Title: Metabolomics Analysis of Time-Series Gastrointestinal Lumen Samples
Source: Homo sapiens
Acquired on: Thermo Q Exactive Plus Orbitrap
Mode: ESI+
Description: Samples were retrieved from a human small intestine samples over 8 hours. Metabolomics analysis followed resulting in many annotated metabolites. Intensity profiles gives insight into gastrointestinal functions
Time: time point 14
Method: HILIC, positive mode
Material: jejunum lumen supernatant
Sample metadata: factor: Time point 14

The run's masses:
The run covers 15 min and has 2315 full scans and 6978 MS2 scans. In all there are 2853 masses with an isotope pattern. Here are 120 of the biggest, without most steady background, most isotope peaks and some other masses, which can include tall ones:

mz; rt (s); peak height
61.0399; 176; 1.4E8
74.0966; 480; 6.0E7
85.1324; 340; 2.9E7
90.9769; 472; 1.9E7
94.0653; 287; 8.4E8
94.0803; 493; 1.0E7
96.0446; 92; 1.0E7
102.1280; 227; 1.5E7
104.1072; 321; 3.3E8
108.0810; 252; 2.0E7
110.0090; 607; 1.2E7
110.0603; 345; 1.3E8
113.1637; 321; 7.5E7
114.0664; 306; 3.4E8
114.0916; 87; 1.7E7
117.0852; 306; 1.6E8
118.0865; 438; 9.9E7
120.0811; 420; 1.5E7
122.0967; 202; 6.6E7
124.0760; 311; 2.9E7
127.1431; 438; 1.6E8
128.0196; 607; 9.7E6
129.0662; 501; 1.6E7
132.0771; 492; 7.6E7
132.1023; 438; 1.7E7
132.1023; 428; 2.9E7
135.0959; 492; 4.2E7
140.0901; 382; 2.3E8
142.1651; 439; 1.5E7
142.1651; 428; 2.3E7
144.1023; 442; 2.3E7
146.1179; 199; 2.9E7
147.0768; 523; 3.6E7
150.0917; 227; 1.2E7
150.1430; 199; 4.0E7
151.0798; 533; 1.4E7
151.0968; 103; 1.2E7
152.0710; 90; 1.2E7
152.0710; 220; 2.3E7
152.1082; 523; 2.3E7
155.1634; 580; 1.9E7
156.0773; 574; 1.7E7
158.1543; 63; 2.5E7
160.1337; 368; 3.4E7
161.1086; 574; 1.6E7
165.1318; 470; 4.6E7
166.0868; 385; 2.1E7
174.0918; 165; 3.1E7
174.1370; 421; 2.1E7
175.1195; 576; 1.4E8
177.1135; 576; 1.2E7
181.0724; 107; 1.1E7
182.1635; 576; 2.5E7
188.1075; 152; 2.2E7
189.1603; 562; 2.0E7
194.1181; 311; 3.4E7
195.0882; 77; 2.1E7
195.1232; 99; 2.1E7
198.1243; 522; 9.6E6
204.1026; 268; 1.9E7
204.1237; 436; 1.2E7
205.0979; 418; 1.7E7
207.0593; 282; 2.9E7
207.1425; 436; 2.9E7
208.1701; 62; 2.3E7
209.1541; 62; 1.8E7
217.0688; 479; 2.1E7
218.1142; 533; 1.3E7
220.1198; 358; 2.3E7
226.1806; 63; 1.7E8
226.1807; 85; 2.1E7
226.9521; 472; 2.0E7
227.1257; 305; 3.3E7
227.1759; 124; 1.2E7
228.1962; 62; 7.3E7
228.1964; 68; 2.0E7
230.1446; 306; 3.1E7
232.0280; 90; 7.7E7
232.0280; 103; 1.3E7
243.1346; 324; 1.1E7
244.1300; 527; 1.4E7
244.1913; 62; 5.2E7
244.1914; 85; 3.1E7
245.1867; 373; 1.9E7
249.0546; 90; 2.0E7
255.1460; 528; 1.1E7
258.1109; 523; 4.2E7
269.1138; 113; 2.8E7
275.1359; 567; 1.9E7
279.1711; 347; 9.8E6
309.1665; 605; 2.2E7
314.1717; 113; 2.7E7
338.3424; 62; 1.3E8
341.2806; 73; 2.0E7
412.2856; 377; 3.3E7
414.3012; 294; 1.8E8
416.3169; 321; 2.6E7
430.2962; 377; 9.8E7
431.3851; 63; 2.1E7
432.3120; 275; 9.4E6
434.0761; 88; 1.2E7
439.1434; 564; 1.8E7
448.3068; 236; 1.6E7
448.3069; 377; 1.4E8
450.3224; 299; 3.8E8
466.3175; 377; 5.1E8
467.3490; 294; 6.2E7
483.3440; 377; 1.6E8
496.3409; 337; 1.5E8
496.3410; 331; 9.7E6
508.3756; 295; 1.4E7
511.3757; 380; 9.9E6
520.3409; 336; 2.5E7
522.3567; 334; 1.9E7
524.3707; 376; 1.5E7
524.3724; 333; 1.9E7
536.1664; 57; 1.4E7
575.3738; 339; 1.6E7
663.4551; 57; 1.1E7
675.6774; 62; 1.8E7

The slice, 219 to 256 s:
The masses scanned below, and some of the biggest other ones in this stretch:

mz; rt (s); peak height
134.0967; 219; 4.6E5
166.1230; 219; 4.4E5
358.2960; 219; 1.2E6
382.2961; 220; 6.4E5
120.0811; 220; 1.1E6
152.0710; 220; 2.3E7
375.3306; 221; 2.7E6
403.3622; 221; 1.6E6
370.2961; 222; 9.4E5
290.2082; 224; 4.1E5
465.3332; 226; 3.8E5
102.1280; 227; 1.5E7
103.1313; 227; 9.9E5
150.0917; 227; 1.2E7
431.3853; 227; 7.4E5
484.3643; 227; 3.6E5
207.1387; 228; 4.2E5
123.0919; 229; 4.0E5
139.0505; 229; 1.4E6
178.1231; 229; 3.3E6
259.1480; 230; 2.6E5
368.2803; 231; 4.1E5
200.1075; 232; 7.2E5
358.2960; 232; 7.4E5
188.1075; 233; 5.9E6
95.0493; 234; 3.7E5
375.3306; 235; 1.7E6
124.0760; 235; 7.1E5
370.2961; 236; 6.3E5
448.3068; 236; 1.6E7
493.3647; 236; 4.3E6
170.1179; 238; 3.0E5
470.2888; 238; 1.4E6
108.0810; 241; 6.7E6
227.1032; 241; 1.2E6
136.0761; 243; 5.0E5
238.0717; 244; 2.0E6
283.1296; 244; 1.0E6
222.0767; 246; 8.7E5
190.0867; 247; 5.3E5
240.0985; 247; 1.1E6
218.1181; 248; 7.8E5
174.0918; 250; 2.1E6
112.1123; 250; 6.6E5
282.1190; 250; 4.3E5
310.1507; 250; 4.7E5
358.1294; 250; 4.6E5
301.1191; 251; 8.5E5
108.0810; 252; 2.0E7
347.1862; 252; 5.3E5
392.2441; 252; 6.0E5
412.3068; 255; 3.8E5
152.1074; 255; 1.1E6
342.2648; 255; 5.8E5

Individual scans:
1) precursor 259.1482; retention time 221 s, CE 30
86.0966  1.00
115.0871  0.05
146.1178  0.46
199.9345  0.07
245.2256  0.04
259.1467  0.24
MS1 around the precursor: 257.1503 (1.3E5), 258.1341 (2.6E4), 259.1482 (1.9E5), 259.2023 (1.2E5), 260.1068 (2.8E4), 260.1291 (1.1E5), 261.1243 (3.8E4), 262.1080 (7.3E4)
Ion formula C12H23N2O2S+; adduct and structure open. Another ion of the same compound would help confirm this. Confidence 0.90.
Peak formulas, by exact mass: 86.0966 C5H12N+ | 115.0871 C5H11N2O+ | 146.1178 C7H16NO2+ | 259.1467 precursor

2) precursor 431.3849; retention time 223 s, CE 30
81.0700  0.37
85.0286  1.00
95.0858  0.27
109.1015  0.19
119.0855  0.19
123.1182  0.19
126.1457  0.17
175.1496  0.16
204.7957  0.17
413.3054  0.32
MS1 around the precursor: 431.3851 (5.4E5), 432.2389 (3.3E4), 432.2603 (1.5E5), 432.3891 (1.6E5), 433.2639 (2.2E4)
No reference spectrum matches. No confident formula. By mass alone: 119.0855 C9H11+, 109.1015 C8H13+, 95.0858 C7H11+, 85.0286 C4H5O2+, 81.0700 C6H9+.

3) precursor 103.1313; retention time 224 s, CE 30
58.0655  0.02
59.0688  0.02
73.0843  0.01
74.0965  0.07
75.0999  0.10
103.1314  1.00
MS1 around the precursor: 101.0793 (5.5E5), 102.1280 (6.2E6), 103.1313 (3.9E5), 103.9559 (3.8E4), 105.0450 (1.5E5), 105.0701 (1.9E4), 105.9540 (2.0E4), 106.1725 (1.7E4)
Ion formula C6H16N+; adduct and structure open. What was isolated is the M+1 isotope of that ion.

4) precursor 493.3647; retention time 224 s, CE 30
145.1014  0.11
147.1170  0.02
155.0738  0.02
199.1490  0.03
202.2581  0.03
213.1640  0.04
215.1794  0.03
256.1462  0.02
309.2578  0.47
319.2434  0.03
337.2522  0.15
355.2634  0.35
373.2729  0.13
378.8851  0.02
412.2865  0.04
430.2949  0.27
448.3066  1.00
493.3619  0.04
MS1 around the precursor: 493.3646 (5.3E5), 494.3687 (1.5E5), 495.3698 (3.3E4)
C28H49N2O5+; most likely C28H45NO5 as [M+NH4]+. No structure assigned.

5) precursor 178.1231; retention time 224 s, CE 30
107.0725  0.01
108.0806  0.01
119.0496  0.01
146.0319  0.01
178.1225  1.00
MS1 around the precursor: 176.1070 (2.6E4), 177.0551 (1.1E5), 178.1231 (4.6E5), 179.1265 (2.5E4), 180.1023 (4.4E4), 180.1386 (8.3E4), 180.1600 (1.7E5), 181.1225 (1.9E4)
C11H16NO+; most likely C11H15NO as [M+H]+. No structure assigned. Confidence 0.74.
Possible structures for C11H15NO [M+H]+ (probability): 1-(2,3-Dihydro-1H-pyrrolizin-5-yl)-1-butanone, CCCC(=O)c1ccc2n1CCC2: 42% | 1-(3-ethyl-6,7-dihydro-5H-pyrrolizin-1-yl)ethanone, CCc1cc(C(C)=O)c2n1CCC2: 17% | N-(2-ethyl-6-methylphenyl)acetamide, CCc1cccc(C)c1NC(C)=O: 6% | none of these: 35%
Peak formulas, by exact mass: 107.0725 C7H9N+• | 108.0806 C7H10N+ (loss of C4H6O) | 119.0496 C8H7O+ (loss of C3H9N) | 178.1225 precursor

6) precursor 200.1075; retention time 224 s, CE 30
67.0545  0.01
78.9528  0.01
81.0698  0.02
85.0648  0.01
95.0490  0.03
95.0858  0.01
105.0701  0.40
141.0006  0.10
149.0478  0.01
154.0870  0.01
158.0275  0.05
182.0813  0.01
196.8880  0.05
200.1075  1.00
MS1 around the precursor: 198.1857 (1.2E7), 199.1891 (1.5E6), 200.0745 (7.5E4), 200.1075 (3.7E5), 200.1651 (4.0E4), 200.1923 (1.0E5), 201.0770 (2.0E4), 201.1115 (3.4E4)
C13H14NO+; most likely C13H14NO as [M]+. No structure assigned. A better scan would help confirm this. Confidence 0.72.
Possible structures (probability): 4-(2-pyridin-1-ium-1-ylethyl)phenolate, [O-]c1ccc(CC[n+]2ccccc2)cc1 as [M]+: 15% | 1-phenyl-2-pyridin-1-ium-1-ylethanol, OC(C[n+]1ccccc1)c1ccccc1 as [M]+: 3% | none of these: 82%
Peak formulas, by exact mass: 81.0698 C6H9+ | 95.0490 C6H7O+ | 105.0701 C8H9+ (loss of C5H5NO) | 200.1075 precursor

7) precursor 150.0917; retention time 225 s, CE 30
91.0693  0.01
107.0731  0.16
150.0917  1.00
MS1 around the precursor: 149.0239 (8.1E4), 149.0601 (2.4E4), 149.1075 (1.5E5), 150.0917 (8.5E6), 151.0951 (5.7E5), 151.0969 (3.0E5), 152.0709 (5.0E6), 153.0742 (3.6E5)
Ion formula C9H12NO+; adduct and structure open. Confidence 0.97.
Peak formulas, by exact mass: 107.0731 C7H9N+• | 150.0917 precursor

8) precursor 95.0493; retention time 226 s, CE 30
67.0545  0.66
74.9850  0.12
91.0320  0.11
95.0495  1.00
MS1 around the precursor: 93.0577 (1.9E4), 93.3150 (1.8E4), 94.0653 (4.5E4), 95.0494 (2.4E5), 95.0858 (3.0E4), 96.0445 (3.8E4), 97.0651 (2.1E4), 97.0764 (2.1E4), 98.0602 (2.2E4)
Ion formula C6H7O+; adduct and structure open. Confidence 0.93.
Peak formulas, by exact mass: 67.0545 C5H7+ (loss of CO) | 95.0495 precursor

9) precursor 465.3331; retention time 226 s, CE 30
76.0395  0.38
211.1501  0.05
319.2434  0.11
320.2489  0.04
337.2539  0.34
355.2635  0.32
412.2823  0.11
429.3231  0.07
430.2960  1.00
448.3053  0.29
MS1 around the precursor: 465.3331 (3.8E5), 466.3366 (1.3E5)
C26H45N2O5+; most likely C26H41NO5 as [M+NH4]+. No structure assigned. Confidence 0.99. Class: Steroids and steroid derivatives.
Possible structures for C26H41NO5 [M+NH4]+ (probability): 7-oxo-glycolithocholate, CC(CCC(=O)NCC(=O)O)C1CCC2C3C(=O)CC4CC(O)CCC4(C)C3CCC12C: 49% | CC(CCC(=O)NCC(=O)O)C1CCC2C3CCC4CC(O)CCC4(C)C3CC(=O)C12C (in silico): 4% | none of these: 47%
Peak formulas, by exact mass: 76.0395 C2H6NO2+ | 319.2434 C24H31+ | 337.2539 C24H33O+ | 355.2635 C24H35O2+ | 430.2960 C26H40NO4+ (loss of H2O + NH3)

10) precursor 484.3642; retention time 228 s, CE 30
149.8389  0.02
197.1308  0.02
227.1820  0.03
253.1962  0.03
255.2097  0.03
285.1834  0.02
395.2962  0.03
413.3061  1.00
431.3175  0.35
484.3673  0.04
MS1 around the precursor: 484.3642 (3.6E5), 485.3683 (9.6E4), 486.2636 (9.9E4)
Ion formula C27H50NO6+; adduct and structure open. Confidence 1.00. Class: Steroids and steroid derivatives.
Peak formulas, by exact mass: 413.3061 C27H41O3+ | 431.3175 C27H43O4+ (loss of 2 H2O + NH3) | 484.3673 precursor

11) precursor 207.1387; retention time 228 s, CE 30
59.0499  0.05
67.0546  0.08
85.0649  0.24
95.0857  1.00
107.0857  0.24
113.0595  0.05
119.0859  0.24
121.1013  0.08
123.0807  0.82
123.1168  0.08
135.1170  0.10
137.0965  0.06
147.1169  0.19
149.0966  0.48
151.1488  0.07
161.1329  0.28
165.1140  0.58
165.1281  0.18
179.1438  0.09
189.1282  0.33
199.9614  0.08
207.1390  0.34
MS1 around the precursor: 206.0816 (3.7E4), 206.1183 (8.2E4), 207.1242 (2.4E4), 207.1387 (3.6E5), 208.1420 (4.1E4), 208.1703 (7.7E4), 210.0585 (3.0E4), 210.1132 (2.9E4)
Ion formula C13H19O2+; adduct and structure open. Confidence 0.99.
Peak formulas, by exact mass: 59.0499 C3H7O+ | 67.0546 C5H7+ | 85.0649 C5H9O+ | 95.0857 C7H11+ | 107.0857 C8H11+ | 113.0595 C6H9O2+ (loss of C7H10) | 119.0859 C9H11+ (loss of C4H8O2) | 121.1013 C9H13+ (loss of C4H6O2) | 123.0807 C8H11O+ (loss of C5H8O) | 123.1168 C9H15+ (loss of C4H4O2) | 135.1170 C10H15+ (loss of C3H4O2) | 137.0965 C9H13O+ (loss of C4H6O) | 147.1169 C11H15+ (loss of C2H4O2) | 149.0966 C10H13O+ (loss of C3H6O) | 151.1488 C11H19+ (loss of C2O2) | 161.1329 C12H17+ (loss of CH2O2) | 165.1281 C11H17O+ (loss of C2H2O) | 179.1438 C12H19O+ (loss of CO) | 189.1282 C13H17O+ (loss of H2O) | 207.1390 precursor

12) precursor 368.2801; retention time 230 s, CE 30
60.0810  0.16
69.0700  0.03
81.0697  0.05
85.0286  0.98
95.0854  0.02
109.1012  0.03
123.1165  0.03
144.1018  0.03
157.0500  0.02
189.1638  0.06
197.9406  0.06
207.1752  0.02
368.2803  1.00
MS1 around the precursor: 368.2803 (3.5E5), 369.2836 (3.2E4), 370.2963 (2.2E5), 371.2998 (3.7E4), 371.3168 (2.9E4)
Ion formula C21H38NO4+; adduct and structure open. Confidence 1.00. Class: Fatty Acyls.
Peak formulas, by exact mass: 60.0810 C3H10N+ | 81.0697 C6H9+ | 85.0286 C4H5O2+ | 189.1638 C14H21+ | 368.2803 precursor

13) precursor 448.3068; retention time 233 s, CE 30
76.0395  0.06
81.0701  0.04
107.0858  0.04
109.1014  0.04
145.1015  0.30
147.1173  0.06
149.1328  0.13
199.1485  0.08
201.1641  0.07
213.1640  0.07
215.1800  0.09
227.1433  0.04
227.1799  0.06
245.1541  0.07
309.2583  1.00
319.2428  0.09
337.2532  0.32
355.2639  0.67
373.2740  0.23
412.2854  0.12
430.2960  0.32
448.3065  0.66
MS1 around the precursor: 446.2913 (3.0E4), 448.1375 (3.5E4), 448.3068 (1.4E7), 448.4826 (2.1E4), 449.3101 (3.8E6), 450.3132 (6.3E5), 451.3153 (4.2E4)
Ion formula C26H42NO5+; adduct and structure open. Confidence 1.00. Class: Steroids and steroid derivatives.
Peak formulas, by exact mass: 76.0395 C2H6NO2+ | 81.0701 C6H9+ | 107.0858 C8H11+ | 109.1014 C8H13+ | 145.1015 C11H13+ | 147.1173 C11H15+ | 149.1328 C11H17+ | 199.1485 C15H19+ | 201.1641 C15H21+ | 213.1640 C16H21+ | 215.1800 C16H23+ | 227.1433 C16H19O+ | 227.1799 C17H23+ | 245.1541 C16H21O2+ | 309.2583 C23H33+ | 319.2428 C24H31+ | 337.2532 C24H33O+ | 355.2639 C24H35O2+ (loss of C2H7NO3) | 373.2740 C24H37O3+ (loss of C2H5NO2) | 412.2854 C26H38NO3+ (loss of 2 H2O) | 430.2960 C26H40NO4+ (loss of H2O) | 448.3065 precursor

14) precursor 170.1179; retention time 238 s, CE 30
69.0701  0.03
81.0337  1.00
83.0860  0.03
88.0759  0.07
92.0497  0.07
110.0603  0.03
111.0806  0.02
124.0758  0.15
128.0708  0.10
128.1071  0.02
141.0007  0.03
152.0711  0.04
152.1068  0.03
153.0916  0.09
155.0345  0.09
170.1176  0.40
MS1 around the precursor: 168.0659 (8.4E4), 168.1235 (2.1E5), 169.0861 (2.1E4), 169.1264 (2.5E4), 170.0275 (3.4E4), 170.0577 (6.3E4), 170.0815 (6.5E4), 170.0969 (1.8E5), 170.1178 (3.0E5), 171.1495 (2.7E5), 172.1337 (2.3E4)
C9H16NO2+; most likely C9H15NO2 as [M+H]+. No structure assigned. Confidence 0.82. The spectrum may be mixed.
Peak formulas, by exact mass: 81.0337 C5H5O+ (loss of C4H11NO) | 88.0759 C4H10NO+ (loss of C5H6O) | 92.0497 C6H6N+ | 124.0758 C7H10NO+ (loss of C2H6O) | 128.0708 C6H10NO2+ (loss of C3H6) | 153.0916 C9H13O2+ (loss of NH3) | 170.1176 precursor

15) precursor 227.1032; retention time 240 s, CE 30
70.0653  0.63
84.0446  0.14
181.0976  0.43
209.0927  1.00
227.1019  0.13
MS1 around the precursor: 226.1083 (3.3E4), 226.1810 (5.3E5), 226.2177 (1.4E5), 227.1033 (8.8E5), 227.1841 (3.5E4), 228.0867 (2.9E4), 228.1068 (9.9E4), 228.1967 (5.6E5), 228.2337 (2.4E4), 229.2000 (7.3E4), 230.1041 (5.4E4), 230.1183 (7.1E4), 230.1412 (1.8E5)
C10H15N2O4+; most likely C10H14N2O4 as [M+H]+. No structure assigned. Confidence 0.98. Class: Carboxylic acids and derivatives.
Possible structures for C10H14N2O4 [M+H]+ (probability): Cyclo(Pro-Glu), O=C(O)CCC1NC(=O)C2CCCN2C1=O: 57% | PyroGlu-Pro, O=C1CCC(C(=O)N2CCCC2C(=O)O)N1: 4% | O=C(O)C1CCC(=O)N1C(=O)C1CCCN1: 3% | none of these: 36%
Peak formulas, by exact mass: 70.0653 C4H8N+ | 84.0446 C4H6NO+ | 181.0976 C9H13N2O2+ (loss of CH2O2) | 209.0927 C10H13N2O3+ (loss of H2O) | 227.1019 precursor

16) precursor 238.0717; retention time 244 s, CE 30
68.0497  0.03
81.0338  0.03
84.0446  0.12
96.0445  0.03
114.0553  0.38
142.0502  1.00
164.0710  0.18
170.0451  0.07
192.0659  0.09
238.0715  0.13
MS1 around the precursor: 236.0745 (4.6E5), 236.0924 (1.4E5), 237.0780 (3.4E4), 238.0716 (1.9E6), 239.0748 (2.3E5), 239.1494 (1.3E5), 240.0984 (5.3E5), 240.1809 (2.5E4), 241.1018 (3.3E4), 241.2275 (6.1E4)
Ion formula C11H12NO5+; adduct and structure open. Confidence 1.00. Class: Carboxylic acids and derivatives.
Peak formulas, by exact mass: 84.0446 C4H6NO+ | 114.0553 C5H8NO2+ | 142.0502 C6H8NO3+ (loss of C5H4O2) | 164.0710 C9H10NO2+ (loss of C2H2O3) | 170.0451 C7H8NO4+ (loss of C4H4O) | 192.0659 C10H10NO3+ (loss of CH2O2) | 238.0715 precursor

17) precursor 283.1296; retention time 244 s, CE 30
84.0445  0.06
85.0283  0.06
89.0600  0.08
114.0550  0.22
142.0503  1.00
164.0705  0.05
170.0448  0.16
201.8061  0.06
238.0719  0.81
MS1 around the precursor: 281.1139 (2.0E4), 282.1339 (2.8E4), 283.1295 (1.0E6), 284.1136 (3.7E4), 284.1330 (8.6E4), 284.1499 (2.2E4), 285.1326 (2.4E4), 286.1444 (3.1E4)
Tentative composition C13H19N2O5+. Confidence 0.81.
Peak formulas, by exact mass: 84.0445 C4H6NO+ | 85.0283 C4H5O2+ | 89.0600 C4H9O2+ | 114.0550 C5H8NO2+ | 142.0503 C6H8NO3+ | 164.0705 C9H10NO2+ | 170.0448 C7H8NO4+ | 238.0719 C11H12NO5+ (loss of C2H7N)

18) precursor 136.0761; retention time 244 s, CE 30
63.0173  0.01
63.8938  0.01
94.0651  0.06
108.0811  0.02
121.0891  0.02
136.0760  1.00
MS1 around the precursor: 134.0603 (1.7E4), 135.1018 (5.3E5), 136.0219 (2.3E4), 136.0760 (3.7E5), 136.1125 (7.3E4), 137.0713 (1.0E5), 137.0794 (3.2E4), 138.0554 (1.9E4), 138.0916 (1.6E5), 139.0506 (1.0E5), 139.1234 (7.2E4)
Ion formula C8H10NO+; adduct and structure open. Confidence 1.00.
Peak formulas, by exact mass: 94.0651 C6H8N+ (loss of C2H2O) | 108.0811 C7H10N+ (loss of CO) | 136.0760 precursor

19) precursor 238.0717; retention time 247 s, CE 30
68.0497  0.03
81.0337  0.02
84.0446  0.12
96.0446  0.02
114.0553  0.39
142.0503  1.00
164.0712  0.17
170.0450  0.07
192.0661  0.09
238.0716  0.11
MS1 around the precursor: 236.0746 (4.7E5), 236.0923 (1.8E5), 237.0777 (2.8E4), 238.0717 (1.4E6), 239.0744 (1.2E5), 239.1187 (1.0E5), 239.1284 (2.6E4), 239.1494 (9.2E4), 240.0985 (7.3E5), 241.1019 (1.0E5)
Ion formula C11H12NO5+; adduct and structure open. Confidence 1.00. Class: Carboxylic acids and derivatives.
Peak formulas, by exact mass: 84.0446 C4H6NO+ | 114.0553 C5H8NO2+ | 142.0503 C6H8NO3+ (loss of C5H4O2) | 164.0712 C9H10NO2+ (loss of C2H2O3) | 170.0450 C7H8NO4+ (loss of C4H4O) | 192.0661 C10H10NO3+ (loss of CH2O2) | 238.0716 precursor

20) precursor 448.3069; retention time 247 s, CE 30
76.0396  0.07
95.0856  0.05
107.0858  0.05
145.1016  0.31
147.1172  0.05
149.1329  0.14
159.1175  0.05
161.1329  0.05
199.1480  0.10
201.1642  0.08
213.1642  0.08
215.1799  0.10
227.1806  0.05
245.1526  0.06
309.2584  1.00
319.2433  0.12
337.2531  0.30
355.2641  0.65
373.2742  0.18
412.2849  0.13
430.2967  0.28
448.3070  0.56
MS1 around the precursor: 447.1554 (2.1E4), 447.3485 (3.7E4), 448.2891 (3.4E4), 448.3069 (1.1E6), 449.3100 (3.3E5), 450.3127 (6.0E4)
Ion formula C26H42NO5+; adduct and structure open. Confidence 1.00. Class: Steroids and steroid derivatives.
Peak formulas, by exact mass: 76.0396 C2H6NO2+ | 95.0856 C7H11+ | 107.0858 C8H11+ | 145.1016 C11H13+ | 147.1172 C11H15+ | 149.1329 C11H17+ | 159.1175 C12H15+ | 161.1329 C12H17+ | 199.1480 C15H19+ | 201.1642 C15H21+ | 213.1642 C16H21+ | 215.1799 C16H23+ | 227.1806 C17H23+ | 309.2584 C23H33+ | 319.2433 C24H31+ | 337.2531 C24H33O+ | 355.2641 C24H35O2+ (loss of C2H7NO3) | 373.2742 C24H37O3+ (loss of C2H5NO2) | 412.2849 C26H38NO3+ (loss of 2 H2O) | 430.2967 C26H40NO4+ (loss of H2O) | 448.3070 precursor

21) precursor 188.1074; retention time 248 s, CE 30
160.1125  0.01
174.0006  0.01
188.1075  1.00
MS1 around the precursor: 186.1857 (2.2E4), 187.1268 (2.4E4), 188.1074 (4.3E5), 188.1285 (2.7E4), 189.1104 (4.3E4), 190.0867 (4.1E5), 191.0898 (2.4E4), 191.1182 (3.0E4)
Ion formula C12H14NO+; adduct and structure open. Another ion of the same compound would help confirm this. Confidence 0.91.
Peak formulas, by exact mass: 160.1125 C11H14N+ (loss of CO) | 188.1075 precursor

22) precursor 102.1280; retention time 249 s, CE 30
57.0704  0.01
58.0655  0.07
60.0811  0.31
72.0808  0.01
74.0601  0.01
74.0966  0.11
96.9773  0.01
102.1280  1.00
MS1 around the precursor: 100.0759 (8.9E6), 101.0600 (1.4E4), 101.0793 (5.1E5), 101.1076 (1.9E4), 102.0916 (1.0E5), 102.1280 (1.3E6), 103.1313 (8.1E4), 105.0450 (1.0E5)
Ion formula C6H16N+; adduct and structure open. Confidence 1.00. Class: Organonitrogen compounds.
Peak formulas, by exact mass: 58.0655 C3H8N+ (loss of C3H8) | 60.0811 C3H10N+ (loss of C3H6) | 72.0808 C4H10N+ (loss of C2H6) | 74.0966 C4H12N+ (loss of C2H4) | 102.1280 precursor

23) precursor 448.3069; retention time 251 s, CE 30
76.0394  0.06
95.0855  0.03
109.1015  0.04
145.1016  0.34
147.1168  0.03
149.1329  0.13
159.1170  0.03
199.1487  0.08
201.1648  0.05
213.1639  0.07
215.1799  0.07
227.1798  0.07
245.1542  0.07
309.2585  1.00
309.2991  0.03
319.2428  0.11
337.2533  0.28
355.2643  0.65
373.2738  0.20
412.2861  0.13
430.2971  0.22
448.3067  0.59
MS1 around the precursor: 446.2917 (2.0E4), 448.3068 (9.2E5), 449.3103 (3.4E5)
Ion formula C26H42NO5+; adduct and structure open. Confidence 1.00. Class: Steroids and steroid derivatives.
Peak formulas, by exact mass: 76.0394 C2H6NO2+ | 145.1016 C11H13+ | 149.1329 C11H17+ | 199.1487 C15H19+ | 201.1648 C15H21+ | 213.1639 C16H21+ | 215.1799 C16H23+ | 227.1798 C17H23+ | 245.1542 C16H21O2+ | 309.2585 C23H33+ | 319.2428 C24H31+ | 337.2533 C24H33O+ | 355.2643 C24H35O2+ (loss of C2H7NO3) | 373.2738 C24H37O3+ (loss of C2H5NO2) | 412.2861 C26H38NO3+ (loss of 2 H2O) | 430.2971 C26H40NO4+ (loss of H2O) | 448.3067 precursor

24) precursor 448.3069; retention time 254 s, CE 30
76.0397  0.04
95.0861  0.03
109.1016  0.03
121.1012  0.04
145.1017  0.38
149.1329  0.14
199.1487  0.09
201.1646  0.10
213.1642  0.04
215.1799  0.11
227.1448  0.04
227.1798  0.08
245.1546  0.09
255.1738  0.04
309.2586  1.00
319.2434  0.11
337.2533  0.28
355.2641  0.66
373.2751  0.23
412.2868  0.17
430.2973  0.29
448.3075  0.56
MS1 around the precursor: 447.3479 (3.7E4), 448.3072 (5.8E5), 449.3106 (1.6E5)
Ion formula C26H42NO5+; adduct and structure open. Confidence 1.00. Class: Steroids and steroid derivatives.
Peak formulas, by exact mass: 145.1017 C11H13+ | 149.1329 C11H17+ | 199.1487 C15H19+ | 201.1646 C15H21+ | 213.1642 C16H21+ | 215.1799 C16H23+ | 227.1798 C17H23+ | 245.1546 C16H21O2+ | 309.2586 C23H33+ | 319.2434 C24H31+ | 337.2533 C24H33O+ | 355.2641 C24H35O2+ (loss of C2H7NO3) | 373.2751 C24H37O3+ (loss of C2H5NO2) | 412.2868 C26H38NO3+ (loss of 2 H2O) | 430.2973 C26H40NO4+ (loss of H2O) | 448.3075 precursor

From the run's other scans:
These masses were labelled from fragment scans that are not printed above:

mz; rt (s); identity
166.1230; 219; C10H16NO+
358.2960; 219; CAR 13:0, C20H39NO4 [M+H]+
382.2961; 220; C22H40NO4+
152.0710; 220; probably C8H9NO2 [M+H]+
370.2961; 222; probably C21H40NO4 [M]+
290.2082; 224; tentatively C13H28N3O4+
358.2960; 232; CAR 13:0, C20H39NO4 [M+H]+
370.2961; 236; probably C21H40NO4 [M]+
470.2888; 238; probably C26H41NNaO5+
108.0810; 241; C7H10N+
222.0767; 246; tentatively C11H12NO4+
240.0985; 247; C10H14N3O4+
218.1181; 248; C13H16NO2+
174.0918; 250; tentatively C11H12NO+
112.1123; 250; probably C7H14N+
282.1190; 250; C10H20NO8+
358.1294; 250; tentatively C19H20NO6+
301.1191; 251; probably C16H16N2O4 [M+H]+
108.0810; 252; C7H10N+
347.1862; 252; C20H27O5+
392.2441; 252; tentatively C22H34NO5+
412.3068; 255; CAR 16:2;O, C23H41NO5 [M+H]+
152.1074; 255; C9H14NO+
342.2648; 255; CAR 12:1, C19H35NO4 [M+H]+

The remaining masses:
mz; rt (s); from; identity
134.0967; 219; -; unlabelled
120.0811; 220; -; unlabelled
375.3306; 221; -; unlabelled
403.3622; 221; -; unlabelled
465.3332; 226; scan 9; probably C26H41NO5 [M+NH4]+
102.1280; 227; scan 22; C6H16N+
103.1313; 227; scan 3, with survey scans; probably an isotope peak of 102.1280
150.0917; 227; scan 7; C9H12NO+
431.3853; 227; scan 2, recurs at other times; unlabelled (perhaps background, or a peak's tail)
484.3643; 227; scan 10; C27H50NO6+
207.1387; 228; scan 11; C13H19O2+
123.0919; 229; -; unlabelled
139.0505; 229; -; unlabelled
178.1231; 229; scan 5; probably C11H15NO [M+H]+
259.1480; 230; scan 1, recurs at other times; probably C12H23N2O2S+ (perhaps background, or a peak's tail)
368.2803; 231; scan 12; C21H38NO4+
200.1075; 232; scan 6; probably C13H14NO [M]+
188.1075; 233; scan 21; probably C12H14NO+
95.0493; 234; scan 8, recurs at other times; C6H7O+ (perhaps background, or a peak's tail)
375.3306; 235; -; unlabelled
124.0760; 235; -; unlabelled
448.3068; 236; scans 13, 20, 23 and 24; C26H42NO5+
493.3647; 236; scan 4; probably C28H45NO5 [M+NH4]+
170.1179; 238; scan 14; probably C9H15NO2 [M+H]+ (the spectrum may be mixed)
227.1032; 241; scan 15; probably C10H14N2O4 [M+H]+
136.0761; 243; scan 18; C8H10NO+
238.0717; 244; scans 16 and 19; C11H12NO5+
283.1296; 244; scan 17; tentatively C13H19N2O5+
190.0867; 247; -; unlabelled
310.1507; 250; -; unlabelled